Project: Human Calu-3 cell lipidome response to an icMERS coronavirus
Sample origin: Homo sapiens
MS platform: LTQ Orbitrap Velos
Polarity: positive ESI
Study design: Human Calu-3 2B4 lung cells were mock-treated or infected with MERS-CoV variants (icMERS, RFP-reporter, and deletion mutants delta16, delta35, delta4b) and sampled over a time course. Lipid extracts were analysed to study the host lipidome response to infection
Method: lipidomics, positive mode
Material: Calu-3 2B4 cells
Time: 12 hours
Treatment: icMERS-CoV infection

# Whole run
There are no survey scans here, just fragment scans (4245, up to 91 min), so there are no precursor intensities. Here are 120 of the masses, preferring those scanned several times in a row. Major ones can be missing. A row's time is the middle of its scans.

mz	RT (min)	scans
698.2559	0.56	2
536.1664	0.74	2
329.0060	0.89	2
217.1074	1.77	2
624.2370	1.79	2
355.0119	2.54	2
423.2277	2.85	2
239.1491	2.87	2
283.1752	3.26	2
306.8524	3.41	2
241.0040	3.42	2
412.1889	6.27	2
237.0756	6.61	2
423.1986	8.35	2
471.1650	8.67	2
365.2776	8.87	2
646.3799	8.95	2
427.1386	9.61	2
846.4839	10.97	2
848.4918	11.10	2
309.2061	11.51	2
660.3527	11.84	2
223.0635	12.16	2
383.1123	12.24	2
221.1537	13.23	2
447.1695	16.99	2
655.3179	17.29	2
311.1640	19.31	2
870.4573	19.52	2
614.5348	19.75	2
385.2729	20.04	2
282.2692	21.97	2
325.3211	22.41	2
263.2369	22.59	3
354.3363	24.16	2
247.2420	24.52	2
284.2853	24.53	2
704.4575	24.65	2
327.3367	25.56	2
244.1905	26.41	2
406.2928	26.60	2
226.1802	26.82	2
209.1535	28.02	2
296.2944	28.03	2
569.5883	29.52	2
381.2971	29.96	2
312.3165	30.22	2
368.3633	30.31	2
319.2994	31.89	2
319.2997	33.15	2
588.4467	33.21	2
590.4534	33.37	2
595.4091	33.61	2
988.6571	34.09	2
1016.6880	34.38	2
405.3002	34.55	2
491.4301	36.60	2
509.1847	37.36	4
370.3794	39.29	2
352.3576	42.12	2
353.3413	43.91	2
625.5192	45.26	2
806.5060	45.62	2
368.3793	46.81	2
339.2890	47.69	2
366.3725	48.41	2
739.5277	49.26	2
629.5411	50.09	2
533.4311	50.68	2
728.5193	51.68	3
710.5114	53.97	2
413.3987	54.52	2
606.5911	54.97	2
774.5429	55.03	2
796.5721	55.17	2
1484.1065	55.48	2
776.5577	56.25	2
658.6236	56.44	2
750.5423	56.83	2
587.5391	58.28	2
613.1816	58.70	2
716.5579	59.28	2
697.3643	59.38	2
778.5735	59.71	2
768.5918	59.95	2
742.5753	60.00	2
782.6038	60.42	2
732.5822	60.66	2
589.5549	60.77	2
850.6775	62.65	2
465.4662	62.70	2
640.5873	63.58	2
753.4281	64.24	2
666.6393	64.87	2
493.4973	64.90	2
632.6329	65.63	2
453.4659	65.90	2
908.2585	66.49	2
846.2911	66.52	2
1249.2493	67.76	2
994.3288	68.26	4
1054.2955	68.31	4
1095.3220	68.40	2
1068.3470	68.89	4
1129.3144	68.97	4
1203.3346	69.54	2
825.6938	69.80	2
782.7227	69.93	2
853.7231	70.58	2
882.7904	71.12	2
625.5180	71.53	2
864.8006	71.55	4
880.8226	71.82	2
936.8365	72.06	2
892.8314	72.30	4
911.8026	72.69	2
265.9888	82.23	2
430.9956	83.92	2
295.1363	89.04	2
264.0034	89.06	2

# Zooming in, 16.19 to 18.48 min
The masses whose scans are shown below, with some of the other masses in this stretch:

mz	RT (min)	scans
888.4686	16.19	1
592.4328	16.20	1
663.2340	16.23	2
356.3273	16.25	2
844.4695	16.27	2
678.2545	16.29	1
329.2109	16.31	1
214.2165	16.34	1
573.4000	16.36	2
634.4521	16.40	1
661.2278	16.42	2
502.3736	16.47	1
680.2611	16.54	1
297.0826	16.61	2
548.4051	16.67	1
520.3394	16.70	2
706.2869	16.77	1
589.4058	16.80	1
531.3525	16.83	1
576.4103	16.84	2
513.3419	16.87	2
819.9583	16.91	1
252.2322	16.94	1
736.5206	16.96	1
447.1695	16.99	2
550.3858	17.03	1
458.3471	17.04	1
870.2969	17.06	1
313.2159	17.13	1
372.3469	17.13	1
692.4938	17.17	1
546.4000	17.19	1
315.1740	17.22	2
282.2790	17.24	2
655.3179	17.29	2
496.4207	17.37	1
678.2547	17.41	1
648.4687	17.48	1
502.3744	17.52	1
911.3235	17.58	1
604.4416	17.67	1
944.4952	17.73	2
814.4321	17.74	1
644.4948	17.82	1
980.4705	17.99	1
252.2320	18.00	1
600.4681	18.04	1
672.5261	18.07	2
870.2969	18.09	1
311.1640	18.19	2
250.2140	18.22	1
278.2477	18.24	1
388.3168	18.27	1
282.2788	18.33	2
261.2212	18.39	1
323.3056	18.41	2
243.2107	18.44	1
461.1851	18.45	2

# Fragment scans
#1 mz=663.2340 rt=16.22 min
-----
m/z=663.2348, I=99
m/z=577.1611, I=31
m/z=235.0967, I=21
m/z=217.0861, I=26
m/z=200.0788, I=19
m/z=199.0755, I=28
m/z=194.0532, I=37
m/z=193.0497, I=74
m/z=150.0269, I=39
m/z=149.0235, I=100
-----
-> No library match. Formula candidates: C38H35N2O9+, score 0.10.

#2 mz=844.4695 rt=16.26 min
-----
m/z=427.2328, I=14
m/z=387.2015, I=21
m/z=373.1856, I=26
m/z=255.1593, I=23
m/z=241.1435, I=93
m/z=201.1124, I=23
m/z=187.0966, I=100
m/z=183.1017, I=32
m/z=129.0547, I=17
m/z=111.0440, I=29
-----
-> Ion C42H70NO16+, likely [M+NH4]+ of C42H66O16; structure open. Estimated probability 0.87.
Fragment ions:
  111.0440 = C6H7O2+
  129.0547 = C6H9O3+
  183.1017 = C10H15O3+
  187.0966 = C9H15O4+
  201.1124 = C10H17O4+
  241.1435 = C13H21O4+
  255.1593 = C14H23O4+
  373.1856 = C18H29O8+
  387.2015 = C19H31O8+
  427.2328 = C22H35O8+

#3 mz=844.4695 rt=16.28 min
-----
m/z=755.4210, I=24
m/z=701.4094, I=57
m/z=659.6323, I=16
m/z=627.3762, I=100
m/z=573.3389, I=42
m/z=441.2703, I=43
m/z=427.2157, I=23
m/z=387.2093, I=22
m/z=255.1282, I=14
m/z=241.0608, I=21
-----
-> Best ion formula, uncertain: C42H70NO16+. A better scan would help confirm this. Estimated probability 0.90.
Fragment ions:
  427.2157 = C28H29NO3+•
  441.2703 = C20H41O10+
  627.3762 = C33H55O11+
  701.4094 = C36H61O13+
  755.4210 = C39H63O14+ (C3H7NO2 lost)

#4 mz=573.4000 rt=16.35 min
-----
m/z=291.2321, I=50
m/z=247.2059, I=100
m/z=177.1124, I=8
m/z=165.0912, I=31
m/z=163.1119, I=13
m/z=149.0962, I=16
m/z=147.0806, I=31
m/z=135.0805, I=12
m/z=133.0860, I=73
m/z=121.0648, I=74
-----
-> Tentatively CCCCCCCCCc1ccc(OCCOCCOCCOCCOCCOCCOCCOCCO)cc1 (C31H56O9, [M+H]+). Estimated probability 0.54. Class: Phenol ethers.
Possible structures for C31H56O9 [M+H]+ (probability):
  CCCCCCCCCc1ccc(OCCOCCOCCOCCOCCOCCOCCOCCO)cc1, p=0.54
  CCCCCCC(C)(C)c1ccc(OCCOCCOCCOCCOCCOCCOCCOCCO)cc1, p=0.03
  CCC(C)CCC(CC)c1ccc(OCCOCCOCCOCCOCCOCCOCCOCCO)cc1, p=0.03
  none of these, p=0.40
Fragment ions:
  121.0648 = C8H9O+
  135.0805 = C9H11O+
  147.0806 = C10H11O+
  149.0962 = C10H13O+
  163.1119 = C11H15O+
  165.0912 = C10H13O2+
  247.2059 = C17H27O+
  291.2321 = C19H31O2+

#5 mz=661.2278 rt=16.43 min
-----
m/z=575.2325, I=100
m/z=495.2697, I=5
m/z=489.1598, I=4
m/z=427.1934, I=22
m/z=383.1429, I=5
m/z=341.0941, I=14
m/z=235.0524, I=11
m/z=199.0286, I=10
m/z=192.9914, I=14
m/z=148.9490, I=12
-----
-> Best ion formula, uncertain: C36H37O12+. A better scan would help confirm this.

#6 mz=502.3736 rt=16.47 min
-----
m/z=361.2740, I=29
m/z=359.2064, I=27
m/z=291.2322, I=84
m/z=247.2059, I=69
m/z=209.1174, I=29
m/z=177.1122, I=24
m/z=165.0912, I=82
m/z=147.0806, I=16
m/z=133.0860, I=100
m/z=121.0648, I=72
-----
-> [M+NH4]+ of C27H48O7; a weak lead is CCCCCCCCCc1ccc(OCCOCCOCCOCCOCCOCCO)cc1 or something close to it. Estimated probability 0.51. Class: Benzene and substituted derivatives.
Possible structures for C27H48O7 [M+NH4]+ (probability):
  CCCCCCCCCc1ccc(OCCOCCOCCOCCOCCOCCO)cc1, p=0.36
  CCCCCCC(C)(C)c1ccc(OCCOCCOCCOCCOCCOCCO)cc1, p=0.29
  CCC(C)CCC(CC)c1ccc(OCCOCCOCCOCCOCCOCCO)cc1, p=0.04
  none of these, p=0.31
Fragment ions:
  121.0648 = C8H9O+
  147.0806 = C10H11O+
  165.0912 = C10H13O2+
  209.1174 = C12H17O3+
  247.2059 = C17H27O+
  359.2064 = C18H31O7+

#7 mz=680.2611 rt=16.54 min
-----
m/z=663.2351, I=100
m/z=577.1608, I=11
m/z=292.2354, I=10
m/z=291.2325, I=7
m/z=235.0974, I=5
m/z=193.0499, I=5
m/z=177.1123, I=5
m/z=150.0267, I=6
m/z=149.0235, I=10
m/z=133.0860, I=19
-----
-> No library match. Formula candidates: C38H38N3O9+, score 0.26; C32H40F2N3O11+, score 0.13. Losses from the precursor: NH3 to 663.2351. By mass alone: 133.0860 C6H13O3+. Possible markers: 133.0860 (polyethylene glycol unit).

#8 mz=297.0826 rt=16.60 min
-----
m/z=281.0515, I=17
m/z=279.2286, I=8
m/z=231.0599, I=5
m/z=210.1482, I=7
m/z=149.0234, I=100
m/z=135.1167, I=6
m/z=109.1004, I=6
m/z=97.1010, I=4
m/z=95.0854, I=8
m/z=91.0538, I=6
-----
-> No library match. Formula: undetermined. By mass alone: 95.0854 C7H11+, 91.0538 C7H7+.

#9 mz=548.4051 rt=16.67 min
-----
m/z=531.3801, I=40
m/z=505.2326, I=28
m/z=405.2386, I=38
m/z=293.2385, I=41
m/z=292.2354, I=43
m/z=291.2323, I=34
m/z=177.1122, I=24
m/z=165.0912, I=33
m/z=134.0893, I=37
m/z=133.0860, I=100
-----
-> Best ion formula, uncertain: C29H56NO8+. What was isolated is the M+2 isotope of that ion.

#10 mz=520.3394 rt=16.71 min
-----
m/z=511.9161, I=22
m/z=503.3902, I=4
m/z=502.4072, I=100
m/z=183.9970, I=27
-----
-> Composition C26H51NO7P+; not identified further. A better scan would help confirm this. Much of the strong signal is not assigned to this ion.

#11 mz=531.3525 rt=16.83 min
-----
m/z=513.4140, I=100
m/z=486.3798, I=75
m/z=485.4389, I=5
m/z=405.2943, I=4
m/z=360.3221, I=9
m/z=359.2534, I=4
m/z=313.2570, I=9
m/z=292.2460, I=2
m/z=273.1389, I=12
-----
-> Best ion formula, uncertain: C28H51O9+. This ion alone may not settle the call. Much of the strong signal is not assigned to this ion.

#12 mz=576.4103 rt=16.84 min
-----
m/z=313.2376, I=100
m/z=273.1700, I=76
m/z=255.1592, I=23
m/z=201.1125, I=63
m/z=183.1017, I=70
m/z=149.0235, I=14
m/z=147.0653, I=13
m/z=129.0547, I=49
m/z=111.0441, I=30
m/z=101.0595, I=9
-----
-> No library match. Formula candidates: C30H58NO9+, score 0.67. Assuming C30H58NO9+: assigned ions: 313.2376 C18H33O4+, 273.1700 C14H25O5+, 255.1592 C14H23O4+, 201.1125 C10H17O4+, 183.1017 C10H15O3+, 149.0235 C8H5O3+, 147.0653 C6H11O4+, 129.0547 C6H9O3+, 111.0441 C6H7O2+, 101.0595 C5H9O2+.

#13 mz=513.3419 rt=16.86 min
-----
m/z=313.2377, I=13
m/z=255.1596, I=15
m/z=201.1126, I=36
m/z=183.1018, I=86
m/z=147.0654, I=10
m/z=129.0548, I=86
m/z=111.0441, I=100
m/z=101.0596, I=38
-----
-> [M+H]+ of C28H48O8; a weak lead is 1,8,17,24-tetraoxacyclodotriacontane-2,7,18,23-tetrone, O=C1CCCCC(=O)OCCCCCCCCOC(=O)CCCCC(=O)OCCCCCCCCO1 or something close to it. Estimated probability 0.51.
Possible structures for C28H48O8 [M+H]+ (probability):
  1,8,17,24-tetraoxacyclodotriacontane-2,7,18,23-tetrone, O=C1CCCCC(=O)OCCCCCCCCOC(=O)CCCCC(=O)OCCCCCCCCO1, p=0.10
  none of these, p=0.90
Fragment ions:
  101.0596 = C5H9O2+
  111.0441 = C6H7O2+
  129.0548 = C6H9O3+
  147.0654 = C6H11O4+
  183.1018 = C10H15O3+
  201.1126 = C10H17O4+
  255.1596 = C14H23O4+
  313.2377 = C18H33O4+

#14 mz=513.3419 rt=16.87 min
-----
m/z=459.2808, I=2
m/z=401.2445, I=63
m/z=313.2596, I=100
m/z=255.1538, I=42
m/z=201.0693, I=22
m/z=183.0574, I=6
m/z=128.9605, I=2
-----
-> Best ion formula, uncertain: C28H49O8+. A better scan would help confirm this.

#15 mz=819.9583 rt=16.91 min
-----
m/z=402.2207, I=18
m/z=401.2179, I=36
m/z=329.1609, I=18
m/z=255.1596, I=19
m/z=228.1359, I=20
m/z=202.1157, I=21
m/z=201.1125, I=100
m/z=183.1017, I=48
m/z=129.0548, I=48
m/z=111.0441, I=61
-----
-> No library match. Formula: undetermined. By mass alone: 129.0548 C6H9O3+, 111.0441 C6H7O2+.

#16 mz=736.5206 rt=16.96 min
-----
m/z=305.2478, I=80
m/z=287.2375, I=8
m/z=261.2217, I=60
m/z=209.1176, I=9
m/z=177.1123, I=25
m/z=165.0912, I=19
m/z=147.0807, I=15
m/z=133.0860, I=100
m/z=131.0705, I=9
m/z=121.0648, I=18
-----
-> Ion C38H74NO12+, likely [M+NH4]+ of C38H70O12; structure open. Estimated probability 0.86.
Possible structures for C38H70O12 [M+NH4]+ (probability):
  CCCCCCCCCCc1ccc(OCCOCCOCCOCCOCCOCCOCCOCCOCCOCCOCCO)cc1 (in silico), p=0.21
  none of these, p=0.79
Fragment ions:
  121.0648 = C8H9O+
  131.0705 = C6H11O3+
  133.0860 = C6H13O3+
  147.0807 = C10H11O+
  165.0912 = C10H13O2+
  177.1123 = C8H17O4+
  209.1176 = C12H17O3+
  261.2217 = C18H29O+
  287.2375 = C20H31O+
  305.2478 = C20H33O2+

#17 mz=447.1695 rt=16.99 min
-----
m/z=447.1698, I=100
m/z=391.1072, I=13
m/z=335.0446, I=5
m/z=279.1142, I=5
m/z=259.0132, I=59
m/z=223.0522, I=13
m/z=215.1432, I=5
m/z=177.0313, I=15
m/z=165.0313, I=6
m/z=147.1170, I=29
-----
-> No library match. Formula candidates: C20H33O7P2+, score 0.23. Losses from the precursor: C4H8 to 391.1072. By mass alone: 147.1170 C11H15+.

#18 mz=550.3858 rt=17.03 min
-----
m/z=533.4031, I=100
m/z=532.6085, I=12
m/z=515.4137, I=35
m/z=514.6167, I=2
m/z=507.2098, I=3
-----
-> Best ion formula, uncertain: C28H57NO7P+. Much of the strong signal is not assigned to this ion.

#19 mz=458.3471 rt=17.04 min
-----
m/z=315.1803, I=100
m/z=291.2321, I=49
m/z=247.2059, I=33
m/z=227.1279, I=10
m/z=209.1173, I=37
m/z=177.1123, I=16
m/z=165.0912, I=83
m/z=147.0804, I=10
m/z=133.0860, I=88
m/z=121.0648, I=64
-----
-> Ion C25H48NO6+, likely [M+NH4]+ of C25H44O6; structure open. Estimated probability 1.00. Class: Benzene and substituted derivatives.
Possible structures for C25H44O6 [M+NH4]+ (probability):
  CCCCCCC(C)(C)c1ccc(OCCOCCOCCOCCOCCO)cc1, p=0.43
  CCCCCCCCCc1ccc(OCCOCCOCCOCCOCCO)cc1, p=0.11
  CCCCCC(C)(CC)c1ccc(OCCOCCOCCOCCOCCO)cc1, p=0.04
  CCC(C)CCC(CC)c1ccc(OCCOCCOCCOCCOCCO)cc1, p=0.04
  none of these, p=0.38
Fragment ions:
  121.0648 = C8H9O+
  147.0804 = C10H11O+
  165.0912 = C10H13O2+
  209.1173 = C12H17O3+
  227.1279 = C12H19O4+
  247.2059 = C17H27O+
  315.1803 = C16H27O6+

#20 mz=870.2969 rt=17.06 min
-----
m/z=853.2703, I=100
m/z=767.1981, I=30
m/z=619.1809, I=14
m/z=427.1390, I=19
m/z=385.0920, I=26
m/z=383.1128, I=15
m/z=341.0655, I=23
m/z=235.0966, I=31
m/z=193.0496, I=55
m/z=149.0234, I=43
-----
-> Best ion formula, uncertain: C46H48NO16+. Estimated probability 0.66.
Fragment ions:
  149.0234 = C8H5O3+
  193.0496 = C10H9O4+
  235.0966 = C13H15O4+
  341.0655 = C18H13O7+
  383.1128 = C21H19O7+
  385.0920 = C20H17O8+
  427.1390 = C23H23O8+
  619.1809 = C33H31O12+
  767.1981 = C41H35O15+
  853.2703 = C46H45O16+ (NH3 lost)

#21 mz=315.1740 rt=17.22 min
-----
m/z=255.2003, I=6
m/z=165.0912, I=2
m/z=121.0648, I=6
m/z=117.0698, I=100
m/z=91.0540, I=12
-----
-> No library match. Formula candidates: C23H23O+, score 0.77; C15H27N2O3S+, score 0.23. Assuming C23H23O+: assigned product ions: 121.0648 C8H9O+, 117.0698 C9H9+, 91.0540 C7H7+.

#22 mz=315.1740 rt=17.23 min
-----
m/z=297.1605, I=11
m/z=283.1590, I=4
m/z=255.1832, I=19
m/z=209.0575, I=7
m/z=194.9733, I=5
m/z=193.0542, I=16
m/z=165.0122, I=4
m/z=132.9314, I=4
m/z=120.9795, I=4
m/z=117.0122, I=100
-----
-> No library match. Formula candidates: C15H27N2O3S+, score 0.55. Top candidate: [M+H]+ of C15H26N2O3S. Assuming C15H27N2O3S+: peaks explained: 165.0122 C7H5N2OS+, 117.0122 C3H5N2OS+.

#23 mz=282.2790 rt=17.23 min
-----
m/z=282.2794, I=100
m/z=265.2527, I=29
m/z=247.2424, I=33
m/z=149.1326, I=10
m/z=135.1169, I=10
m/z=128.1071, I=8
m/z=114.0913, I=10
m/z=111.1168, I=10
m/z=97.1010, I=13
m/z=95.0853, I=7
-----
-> Lipid FA 18:1 amide (C18H35NO, [M+H]+), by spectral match.
Fragment ions:
  95.0853 = C7H11+
  97.1010 = C7H13+
  111.1168 = C8H15+
  114.0913 = C6H12NO+
  128.1071 = C7H14NO+
  135.1169 = C10H15+
  149.1326 = C11H17+
  247.2424 = C18H31+ (H2O + NH3 lost)
  265.2527 = C18H33O+ (NH3 lost)
  282.2794 = precursor

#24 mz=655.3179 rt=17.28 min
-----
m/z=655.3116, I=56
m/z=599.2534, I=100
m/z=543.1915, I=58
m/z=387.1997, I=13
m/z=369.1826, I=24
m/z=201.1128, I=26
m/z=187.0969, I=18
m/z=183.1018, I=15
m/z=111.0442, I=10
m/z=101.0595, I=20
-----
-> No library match. Formula: undetermined. By mass alone: 111.0442 C6H7O2+, 101.0595 C5H9O2+.

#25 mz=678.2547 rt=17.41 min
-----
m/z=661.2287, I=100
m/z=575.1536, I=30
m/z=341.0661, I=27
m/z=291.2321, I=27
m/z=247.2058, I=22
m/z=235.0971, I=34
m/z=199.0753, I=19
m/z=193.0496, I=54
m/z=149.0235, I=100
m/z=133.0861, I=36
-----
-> Ion C36H40NO12+, likely [M+NH4]+ of C36H36O12; structure open. Estimated probability 0.71.
Possible structures for C36H36O12 [M+NH4]+ (probability):
  CC1(C)COC(=O)c2ccc(cc2)C(=O)OCCOC(=O)c2ccc(cc2)C(=O)OCC(C)(C)COC(=O)c2ccc(cc2)C(=O)OC1 (in silico), p=0.06
  CC1(C)COC(=O)c2cccc(c2)C(=O)OCCOC(=O)c2cccc(c2)C(=O)OCC(C)(C)COC(=O)c2cccc(c2)C(=O)OC1 (in silico), p=0.05
  none of these, p=0.89
Fragment ions:
  133.0861 = C6H13O3+
  149.0235 = C8H5O3+
  193.0496 = C10H9O4+
  199.0753 = C13H11O2+
  235.0971 = C13H15O4+
  247.2058 = C17H27O+
  291.2321 = C19H31O2+
  341.0661 = C18H13O7+
  575.1536 = C31H27O11+
  661.2287 = C36H37O12+ (NH3 lost)

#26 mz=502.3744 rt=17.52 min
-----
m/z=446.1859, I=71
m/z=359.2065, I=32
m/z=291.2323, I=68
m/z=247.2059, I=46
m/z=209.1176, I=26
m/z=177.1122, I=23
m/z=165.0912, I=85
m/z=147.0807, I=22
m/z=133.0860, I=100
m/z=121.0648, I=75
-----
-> [M+NH4]+ of C27H48O7; a weak lead is CCCCCCCCCc1ccc(OCCOCCOCCOCCOCCOCCO)cc1 or something close to it. Estimated probability 0.51.
Possible structures for C27H48O7 [M+NH4]+ (probability):
  CCCCCCCCCc1ccc(OCCOCCOCCOCCOCCOCCO)cc1, p=0.20
  CCCCCCC(C)(C)c1ccc(OCCOCCOCCOCCOCCOCCO)cc1, p=0.20
  CCC(C)CCC(CC)c1ccc(OCCOCCOCCOCCOCCOCCO)cc1, p=0.04
  none of these, p=0.56
Fragment ions:
  121.0648 = C8H9O+
  147.0807 = C10H11O+
  165.0912 = C10H13O2+
  209.1176 = C12H17O3+
  247.2059 = C17H27O+
  359.2065 = C18H31O7+

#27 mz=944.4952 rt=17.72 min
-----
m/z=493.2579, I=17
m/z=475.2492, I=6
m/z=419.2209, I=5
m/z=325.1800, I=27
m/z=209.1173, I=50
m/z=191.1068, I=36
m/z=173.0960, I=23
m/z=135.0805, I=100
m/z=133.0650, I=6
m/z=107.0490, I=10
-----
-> Ion C57H70NO11+, likely [M+NH4]+ of C57H66O11; structure open. Estimated probability 0.85.
Possible structures for C57H66O11 [M+NH4]+ (probability):
  CC(C)(c1ccc(OCC(O)CO)cc1)c1ccc(OCC(O)COc2ccc(C(C)(C)c3ccc(OCC(O)COc4ccc(C(C)(C)c5ccc(OCC6CO6)cc5)cc4)cc3)cc2)cc1 (in silico), p=0.16
  none of these, p=0.84
Fragment ions:
  107.0490 = C7H7O+
  133.0650 = C9H9O+
  135.0805 = C9H11O+
  173.0960 = C12H13O+
  191.1068 = C12H15O2+
  209.1173 = C12H17O3+
  325.1800 = C21H25O3+
  419.2209 = C27H31O4+
  475.2492 = C30H35O5+
  493.2579 = C30H37O6+

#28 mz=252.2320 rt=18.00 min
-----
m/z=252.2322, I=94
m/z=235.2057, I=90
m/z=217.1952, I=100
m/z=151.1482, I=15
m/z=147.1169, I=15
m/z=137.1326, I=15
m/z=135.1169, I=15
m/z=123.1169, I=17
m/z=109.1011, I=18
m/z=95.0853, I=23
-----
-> Composition C16H30NO+; not identified further. Estimated probability 0.98. Class: Fatty Acyls.
Fragment ions:
  95.0853 = C7H11+
  109.1011 = C8H13+
  123.1169 = C9H15+
  135.1169 = C10H15+
  137.1326 = C10H17+
  151.1482 = C11H19+
  217.1952 = C16H25+ (H2O + NH3 lost)
  235.2057 = C16H27O+ (NH3 lost)
  252.2322 = precursor

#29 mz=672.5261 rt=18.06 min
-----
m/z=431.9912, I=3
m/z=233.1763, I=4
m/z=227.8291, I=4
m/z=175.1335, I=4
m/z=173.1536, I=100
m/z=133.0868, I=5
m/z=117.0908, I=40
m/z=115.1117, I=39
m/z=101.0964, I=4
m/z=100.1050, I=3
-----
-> Ion C34H74NO11+, likely [M+NH4]+ of C34H70O11; structure open. Estimated probability 0.92. Class: Organooxygen compounds.
Possible structures for C34H70O11 [M+NH4]+ (probability):
  CCCCOC(C)COC(C)COC(C)COC(C)COC(C)COC(C)COC(C)COC(C)COC(C)COC(C)CO, p=0.15
  CCCCOCC(C)OCC(C)OCC(C)OCC(C)OCC(C)OCC(C)OCC(C)OCC(C)OCC(C)OCC(C)O (in silico), p=0.12
  none of these, p=0.73
Fragment ions:
  101.0964 = C6H13O+
  115.1117 = C7H15O+
  117.0908 = C6H13O2+
  133.0868 = C6H13O3+
  173.1536 = C10H21O2+
  175.1335 = C9H19O3+

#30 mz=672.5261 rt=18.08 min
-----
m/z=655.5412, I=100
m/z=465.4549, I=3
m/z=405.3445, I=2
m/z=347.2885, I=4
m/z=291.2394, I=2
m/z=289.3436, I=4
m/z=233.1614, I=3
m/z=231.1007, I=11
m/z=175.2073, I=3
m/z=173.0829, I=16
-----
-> Composition C34H74NO11+; not identified further. A better scan would help confirm this. Much of the strong signal is not assigned to this ion.

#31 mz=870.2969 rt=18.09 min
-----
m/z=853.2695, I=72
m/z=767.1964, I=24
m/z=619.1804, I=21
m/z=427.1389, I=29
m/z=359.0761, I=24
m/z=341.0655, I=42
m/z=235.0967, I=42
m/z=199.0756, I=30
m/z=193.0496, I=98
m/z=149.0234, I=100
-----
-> Best ion formula, uncertain: C46H48NO16+. Estimated probability 0.66.
Fragment ions:
  149.0234 = C8H5O3+
  193.0496 = C10H9O4+
  199.0756 = C13H11O2+
  235.0967 = C13H15O4+
  341.0655 = C18H13O7+
  359.0761 = C18H15O8+
  427.1389 = C23H23O8+
  619.1804 = C33H31O12+
  767.1964 = C41H35O15+
  853.2695 = C46H45O16+ (NH3 lost)

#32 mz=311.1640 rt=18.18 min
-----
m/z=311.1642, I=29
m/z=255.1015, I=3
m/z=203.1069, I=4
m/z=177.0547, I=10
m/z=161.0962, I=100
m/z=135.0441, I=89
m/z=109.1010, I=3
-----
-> Putatively Avobenzone (C20H22O3, [M+H]+): COc1ccc(C(=O)CC(=O)c2ccc(C(C)(C)C)cc2)cc1 Isomers are not excluded.
Fragment ions:
  109.1010 = C8H13+
  135.0441 = C8H7O2+ methylenedioxybenzyl or methoxybenzoyl
  161.0962 = C11H13O+
  177.0547 = C10H9O3+
  203.1069 = C13H15O2+
  255.1015 = C16H15O3+ (C4H8 lost)
  311.1642 = precursor

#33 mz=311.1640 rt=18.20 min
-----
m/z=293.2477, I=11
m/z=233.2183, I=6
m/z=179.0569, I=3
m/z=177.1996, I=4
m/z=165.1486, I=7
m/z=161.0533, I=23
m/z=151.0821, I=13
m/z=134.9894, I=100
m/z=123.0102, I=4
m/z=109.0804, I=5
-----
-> Composition C20H23O3+; not identified further. A better scan would help confirm this. Much of the strong signal is not assigned to this ion.

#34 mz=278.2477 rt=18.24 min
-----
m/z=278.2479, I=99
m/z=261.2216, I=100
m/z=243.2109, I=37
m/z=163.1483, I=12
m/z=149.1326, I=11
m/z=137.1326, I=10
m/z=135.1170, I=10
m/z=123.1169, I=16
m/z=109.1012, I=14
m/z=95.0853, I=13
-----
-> Composition C18H32NO+; not identified further. Estimated probability 0.98.
Fragment ions:
  95.0853 = C7H11+
  109.1012 = C8H13+
  123.1169 = C9H15+
  135.1170 = C10H15+
  137.1326 = C10H17+
  149.1326 = C11H17+
  163.1483 = C12H19+
  243.2109 = C18H27+ (H2O + NH3 lost)
  261.2216 = C18H29O+ (NH3 lost)
  278.2479 = precursor

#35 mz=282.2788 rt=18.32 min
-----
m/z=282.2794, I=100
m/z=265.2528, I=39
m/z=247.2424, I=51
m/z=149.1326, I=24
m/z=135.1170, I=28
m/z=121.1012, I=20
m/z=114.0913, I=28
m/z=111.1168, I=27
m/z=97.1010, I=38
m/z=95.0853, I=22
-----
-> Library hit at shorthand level: FA 18:1 amide | C18H35NO | [M+H]+. The chain is known only by its carbons and double bonds. Class: fatty acid amide.
Fragment ions:
  95.0853 = C7H11+
  97.1010 = C7H13+
  111.1168 = C8H15+
  114.0913 = C6H12NO+
  121.1012 = C9H13+
  135.1170 = C10H15+
  149.1326 = C11H17+
  247.2424 = C18H31+ (H2O + NH3 lost)
  265.2528 = C18H33O+ (NH3 lost)
  282.2794 = precursor

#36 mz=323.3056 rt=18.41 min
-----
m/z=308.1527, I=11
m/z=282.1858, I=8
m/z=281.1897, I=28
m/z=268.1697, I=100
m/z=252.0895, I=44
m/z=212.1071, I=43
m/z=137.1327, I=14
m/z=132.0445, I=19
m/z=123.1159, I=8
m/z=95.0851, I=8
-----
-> Best ion formula, uncertain: C20H39N2O+. A better scan would help confirm this. Much of the strong signal is not assigned to this ion.

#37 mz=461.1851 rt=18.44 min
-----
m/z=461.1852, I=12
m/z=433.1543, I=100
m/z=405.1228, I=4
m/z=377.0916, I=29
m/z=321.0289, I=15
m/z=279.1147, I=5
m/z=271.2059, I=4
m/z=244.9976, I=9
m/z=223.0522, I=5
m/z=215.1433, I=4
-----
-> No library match. Formula candidates: C21H35O7P2+, score 0.43; C26H31NaO4P+, score 0.10. Losses from the precursor: C2H4 to 433.1543.

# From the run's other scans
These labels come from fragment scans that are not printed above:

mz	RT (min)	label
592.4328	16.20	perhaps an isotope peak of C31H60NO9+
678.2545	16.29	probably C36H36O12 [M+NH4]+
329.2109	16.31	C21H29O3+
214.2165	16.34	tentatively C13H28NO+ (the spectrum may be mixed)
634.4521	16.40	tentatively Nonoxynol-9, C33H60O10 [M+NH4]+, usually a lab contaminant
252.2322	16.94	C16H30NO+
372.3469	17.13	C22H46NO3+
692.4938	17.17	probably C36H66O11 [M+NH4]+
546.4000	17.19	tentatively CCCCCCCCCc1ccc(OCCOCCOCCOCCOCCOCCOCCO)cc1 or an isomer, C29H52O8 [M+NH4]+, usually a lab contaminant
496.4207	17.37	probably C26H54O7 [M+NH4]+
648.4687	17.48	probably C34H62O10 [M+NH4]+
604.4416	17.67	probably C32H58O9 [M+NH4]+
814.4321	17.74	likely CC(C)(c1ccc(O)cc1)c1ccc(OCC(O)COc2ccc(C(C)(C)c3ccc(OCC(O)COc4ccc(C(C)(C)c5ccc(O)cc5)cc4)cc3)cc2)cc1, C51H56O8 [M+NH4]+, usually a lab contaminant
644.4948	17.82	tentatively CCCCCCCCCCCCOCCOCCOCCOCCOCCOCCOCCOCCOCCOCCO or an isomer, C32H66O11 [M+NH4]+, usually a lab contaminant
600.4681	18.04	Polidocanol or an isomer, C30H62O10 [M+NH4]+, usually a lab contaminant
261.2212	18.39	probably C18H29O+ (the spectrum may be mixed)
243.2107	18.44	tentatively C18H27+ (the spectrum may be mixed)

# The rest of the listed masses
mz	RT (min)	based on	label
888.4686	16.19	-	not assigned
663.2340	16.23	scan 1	not assigned
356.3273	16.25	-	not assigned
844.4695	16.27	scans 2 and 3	probably C42H66O16 [M+NH4]+
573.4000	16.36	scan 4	tentatively CCCCCCCCCc1ccc(OCCOCCOCCOCCOCCOCCOCCOCCO)cc1, C31H56O9 [M+H]+, usually a lab contaminant
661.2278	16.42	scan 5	tentatively C36H37O12+
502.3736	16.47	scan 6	tentatively CCCCCCCCCc1ccc(OCCOCCOCCOCCOCCOCCO)cc1 or an isomer, C27H48O7 [M+NH4]+, usually a lab contaminant
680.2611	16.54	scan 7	not assigned
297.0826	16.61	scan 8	not assigned
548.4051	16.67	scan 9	perhaps an isotope peak of C29H56NO8+
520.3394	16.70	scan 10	probably C26H51NO7P+ (the spectrum may be mixed)
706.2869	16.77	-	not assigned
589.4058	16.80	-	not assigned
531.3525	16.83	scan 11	tentatively C28H51O9+ (the spectrum may be mixed)
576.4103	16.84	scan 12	not assigned
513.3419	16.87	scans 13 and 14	tentatively 1,8,17,24-tetraoxacyclodotriacontane-2,7,18,23-tetrone or an isomer, C28H48O8 [M+H]+
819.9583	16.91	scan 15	not assigned
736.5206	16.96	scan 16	probably C38H70O12 [M+NH4]+
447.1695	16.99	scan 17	not assigned
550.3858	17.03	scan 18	tentatively C28H57NO7P+ (the spectrum may be mixed)
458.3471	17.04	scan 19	probably C25H44O6 [M+NH4]+
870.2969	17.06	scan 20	tentatively C46H48NO16+
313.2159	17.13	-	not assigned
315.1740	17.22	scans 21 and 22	not assigned
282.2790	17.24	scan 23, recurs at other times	putatively FA 18:1 amide, C18H35NO [M+H]+, usually a lab contaminant (perhaps background, or a peak's tail)
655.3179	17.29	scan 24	not assigned
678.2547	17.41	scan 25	probably C36H36O12 [M+NH4]+
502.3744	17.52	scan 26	tentatively CCCCCCCCCc1ccc(OCCOCCOCCOCCOCCOCCO)cc1 or an isomer, C27H48O7 [M+NH4]+, usually a lab contaminant
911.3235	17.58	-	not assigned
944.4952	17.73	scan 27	probably C57H66O11 [M+NH4]+
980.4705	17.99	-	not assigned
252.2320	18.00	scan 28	C16H30NO+
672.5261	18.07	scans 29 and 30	probably C34H70O11 [M+NH4]+
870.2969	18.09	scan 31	tentatively C46H48NO16+
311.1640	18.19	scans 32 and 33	putatively Avobenzone, C20H22O3 [M+H]+
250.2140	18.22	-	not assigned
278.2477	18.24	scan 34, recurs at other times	C18H32NO+ (perhaps background, or a peak's tail)
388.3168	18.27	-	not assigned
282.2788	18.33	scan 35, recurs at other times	putatively FA 18:1 amide, C18H35NO [M+H]+, usually a lab contaminant (perhaps background, or a peak's tail)
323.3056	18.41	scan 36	tentatively C20H39N2O+ (the spectrum may be mixed)
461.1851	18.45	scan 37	not assigned